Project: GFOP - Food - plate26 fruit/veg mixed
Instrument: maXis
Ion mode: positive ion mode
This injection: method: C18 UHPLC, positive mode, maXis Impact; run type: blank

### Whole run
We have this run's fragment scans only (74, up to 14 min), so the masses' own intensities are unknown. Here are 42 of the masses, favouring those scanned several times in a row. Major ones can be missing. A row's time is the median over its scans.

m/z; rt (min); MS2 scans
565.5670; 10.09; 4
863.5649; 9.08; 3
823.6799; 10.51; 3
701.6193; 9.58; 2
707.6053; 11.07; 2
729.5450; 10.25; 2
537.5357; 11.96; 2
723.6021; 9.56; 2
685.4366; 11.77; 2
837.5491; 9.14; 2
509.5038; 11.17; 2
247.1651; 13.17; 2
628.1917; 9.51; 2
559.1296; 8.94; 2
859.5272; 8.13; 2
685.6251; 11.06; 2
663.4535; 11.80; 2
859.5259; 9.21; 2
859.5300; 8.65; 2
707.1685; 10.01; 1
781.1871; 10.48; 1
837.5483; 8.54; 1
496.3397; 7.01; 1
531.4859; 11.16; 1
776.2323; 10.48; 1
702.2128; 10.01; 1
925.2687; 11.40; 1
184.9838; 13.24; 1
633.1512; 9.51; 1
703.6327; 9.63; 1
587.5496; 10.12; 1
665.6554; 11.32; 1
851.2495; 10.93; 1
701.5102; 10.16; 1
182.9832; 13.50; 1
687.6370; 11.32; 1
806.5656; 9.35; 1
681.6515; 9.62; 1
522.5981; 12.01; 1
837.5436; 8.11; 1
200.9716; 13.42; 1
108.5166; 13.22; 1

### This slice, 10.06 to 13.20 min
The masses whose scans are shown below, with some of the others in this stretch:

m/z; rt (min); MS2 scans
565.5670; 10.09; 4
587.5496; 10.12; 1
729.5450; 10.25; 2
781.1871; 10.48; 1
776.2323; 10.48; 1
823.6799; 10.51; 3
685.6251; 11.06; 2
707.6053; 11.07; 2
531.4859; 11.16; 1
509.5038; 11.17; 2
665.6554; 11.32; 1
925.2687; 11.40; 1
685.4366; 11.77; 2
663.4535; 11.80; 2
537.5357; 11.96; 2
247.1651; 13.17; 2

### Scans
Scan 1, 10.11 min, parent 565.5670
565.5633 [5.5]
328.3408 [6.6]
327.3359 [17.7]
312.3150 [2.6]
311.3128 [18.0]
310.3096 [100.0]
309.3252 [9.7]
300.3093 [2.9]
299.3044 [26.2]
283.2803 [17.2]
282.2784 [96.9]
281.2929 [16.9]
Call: Tentatively N-[2-(hexadecanoylamino)ethyl]octadecanamide, CCCCCCCCCCCCCCCCCC(=O)NCCNC(=O)CCCCCCCCCCCCCCC or a related isomer (C36H72N2O2, [M+H]+). Confidence 0.52. Class: Fatty Acyls.
Candidates for C36H72N2O2 [M+H]+, with the chance of each:
  N-[2-(hexadecanoylamino)ethyl]octadecanamide, CCCCCCCCCCCCCCCCCC(=O)NCCNC(=O)CCCCCCCCCCCCCCC: 43%
  not listed: 57%
Peak formulas, by exact mass:
  m/z 281.2929 C18H37N2+
  m/z 282.2784 C18H36NO+
  m/z 299.3044 C18H39N2O+
  m/z 309.3252 C20H41N2+
  m/z 310.3096 C20H40NO+
  m/z 327.3359 C20H43N2O+
  m/z 565.5633 precursor

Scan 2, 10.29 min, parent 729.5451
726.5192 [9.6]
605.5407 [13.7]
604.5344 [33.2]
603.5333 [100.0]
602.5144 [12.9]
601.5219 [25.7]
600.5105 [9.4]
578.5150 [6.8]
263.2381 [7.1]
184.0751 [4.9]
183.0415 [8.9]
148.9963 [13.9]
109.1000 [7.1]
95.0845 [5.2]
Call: Tentatively CCCCCC=CCC=CCCCCCCCC(=O)OC(COC(=O)CCCCCCCCCCCCCCCCC)COP(=O)(O)OCC or a related isomer (C41H77O8P, [M+H]+). Confidence 0.63.
Peak formulas, by exact mass:
  m/z 95.0845 C7H11+
  m/z 109.1000 C8H13+
  m/z 183.0415 C5H12O5P+
  m/z 263.2381 C18H31O+
  m/z 601.5219 C39H69O4+
  m/z 603.5333 C39H71O4+

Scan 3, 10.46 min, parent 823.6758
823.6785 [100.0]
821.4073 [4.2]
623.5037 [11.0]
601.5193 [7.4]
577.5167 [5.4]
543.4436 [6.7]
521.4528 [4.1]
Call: Tentative composition C53H91O6+.
Peak formulas, by exact mass:
  m/z 521.4528 C33H61O4+
  m/z 543.4436 C35H59O4+
  m/z 577.5167 C37H69O4+
  m/z 601.5193 C39H69O4+
  m/z 623.5037 C41H67O4+
  m/z 823.6785 precursor

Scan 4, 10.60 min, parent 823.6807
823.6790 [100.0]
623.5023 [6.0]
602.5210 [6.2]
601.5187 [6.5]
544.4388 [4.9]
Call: Tentative composition C53H91O6+.
Peak formulas, by exact mass:
  m/z 601.5187 C39H69O4+
  m/z 623.5023 C41H67O4+
  m/z 823.6790 precursor

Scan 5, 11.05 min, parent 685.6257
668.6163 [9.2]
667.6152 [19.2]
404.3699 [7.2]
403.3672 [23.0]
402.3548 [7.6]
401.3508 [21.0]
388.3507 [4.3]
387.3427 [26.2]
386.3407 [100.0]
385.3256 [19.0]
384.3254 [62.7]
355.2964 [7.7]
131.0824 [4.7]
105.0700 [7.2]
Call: Tentative composition C44H81N2O3+. Confidence 0.59.
Candidates for C44H80N2O3 [M+H]+, with the chance of each:
  CCCCCCCCCCCCCCCCCC(=O)NCc1cccc(CNC(=O)CCCCCCCCCCC(O)CCCCCC)c1: 26%
  not listed: 74%
Peak formulas, by exact mass:
  m/z 105.0700 C8H9+
  m/z 131.0824 C5H11N2O2+
  m/z 384.3254 C26H42NO+
  m/z 386.3407 C26H44NO+
  m/z 401.3508 C26H45N2O+
  m/z 403.3672 C26H47N2O+
  m/z 667.6152 C44H79N2O2+ (loss of H2O)

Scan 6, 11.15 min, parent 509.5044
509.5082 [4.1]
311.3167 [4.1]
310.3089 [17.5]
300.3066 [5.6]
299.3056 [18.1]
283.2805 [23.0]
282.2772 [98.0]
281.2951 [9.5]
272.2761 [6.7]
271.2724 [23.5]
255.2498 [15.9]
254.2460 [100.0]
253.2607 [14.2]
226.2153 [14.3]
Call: Tentatively N-[2-(tetradecanoylamino)ethyl]hexadecanamide, CCCCCCCCCCCCCCCC(=O)NCCNC(=O)CCCCCCCCCCCCC or a related isomer (C32H64N2O2, [M+H]+). Confidence 0.50. Class: Fatty Acyls.
Peak formulas, by exact mass:
  m/z 226.2153 C14H28NO+
  m/z 253.2607 C16H33N2+
  m/z 254.2460 C16H32NO+
  m/z 271.2724 C16H35N2O+
  m/z 281.2951 C18H37N2+
  m/z 282.2772 C18H36NO+
  m/z 299.3056 C18H39N2O+
  m/z 310.3089 C20H40NO+
  m/z 509.5082 precursor

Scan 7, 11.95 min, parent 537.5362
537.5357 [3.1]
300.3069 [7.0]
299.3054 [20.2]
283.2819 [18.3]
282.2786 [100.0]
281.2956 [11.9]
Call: Tentatively N-[2-(hexadecanoylamino)ethyl]hexadecanamide, CCCCCCCCCCCCCCCC(=O)NCCNC(=O)CCCCCCCCCCCCCCC or a related isomer (C34H68N2O2, [M+H]+). Confidence 0.68. Class: Fatty Acyls.
Peak formulas, by exact mass:
  m/z 281.2956 C18H37N2+
  m/z 282.2786 C18H36NO+
  m/z 299.3054 C18H39N2O+
  m/z 537.5357 precursor

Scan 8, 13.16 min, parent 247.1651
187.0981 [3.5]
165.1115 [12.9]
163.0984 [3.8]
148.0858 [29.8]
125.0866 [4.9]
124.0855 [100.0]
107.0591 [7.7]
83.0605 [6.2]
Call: Tentative composition C12H19N6+. Confidence 0.74.
Peak formulas, by exact mass:
  m/z 83.0605 C4H7N2+
  m/z 107.0591 C6H7N2+
  m/z 124.0855 C6H10N3+
  m/z 148.0858 C8H10N3+ (loss of C4H9N3)
  m/z 165.1115 C8H13N4+ (loss of C4H6N2)

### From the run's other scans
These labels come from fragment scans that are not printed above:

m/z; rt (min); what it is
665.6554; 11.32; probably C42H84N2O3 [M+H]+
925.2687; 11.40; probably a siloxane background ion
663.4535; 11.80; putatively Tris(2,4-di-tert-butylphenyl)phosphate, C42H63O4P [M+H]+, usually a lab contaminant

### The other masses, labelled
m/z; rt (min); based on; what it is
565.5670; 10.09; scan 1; tentatively N-[2-(hexadecanoylamino)ethyl]octadecanamide or an isomer, C36H72N2O2 [M+H]+, usually a lab contaminant
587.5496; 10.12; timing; probably [M+Na]+ of the molecule that gives 565.5670 (tentatively N-[2-(hexadecanoylamino)ethyl]octadecanamide or an isomer), usually a lab contaminant
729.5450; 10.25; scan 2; tentatively CCCCCC=CCC=CCCCCCCCC(=O)OC(COC(=O)CCCCCCCCCCCCCCCCC)COP(=O)(O)OCC or an isomer, C41H77O8P [M+H]+
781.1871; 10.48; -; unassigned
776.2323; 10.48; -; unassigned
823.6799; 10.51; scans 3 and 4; tentatively C53H91O6+
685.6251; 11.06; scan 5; tentatively C44H81N2O3+
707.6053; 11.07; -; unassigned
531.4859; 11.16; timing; probably [M+Na]+ of the molecule that gives 509.5038 (C32H64N2O2), usually a lab contaminant
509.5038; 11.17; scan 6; tentatively N-[2-(tetradecanoylamino)ethyl]hexadecanamide or an isomer, C32H64N2O2 [M+H]+, usually a lab contaminant
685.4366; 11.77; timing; probably [M+Na]+ of the molecule that gives 663.4535 (putatively Tris(2,4-di-tert-butylphenyl)phosphate), usually a lab contaminant
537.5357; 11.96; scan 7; tentatively N-[2-(hexadecanoylamino)ethyl]hexadecanamide or an isomer, C34H68N2O2 [M+H]+, usually a lab contaminant
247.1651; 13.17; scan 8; tentatively C12H19N6+

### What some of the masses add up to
- At 10.09 min, 2 masses probably come from one molecule, tentatively N-[2-(hexadecanoylamino)ethyl]octadecanamide or an isomer (C36H72N2O2), usually a lab contaminant: 565.5670 [M+H]+ and 587.5496 [M+Na]+.
- At 11.17 min, 2 masses probably come from one molecule, tentatively N-[2-(tetradecanoylamino)ethyl]hexadecanamide or an isomer (C32H64N2O2), usually a lab contaminant: 509.5038 [M+H]+ and 531.4859 [M+Na]+.
- At 11.80 min, 2 masses probably come from one molecule, putatively Tris(2,4-di-tert-butylphenyl)phosphate (C42H63O4P), usually a lab contaminant: 663.4535 [M+H]+ and 685.4366 [M+Na]+.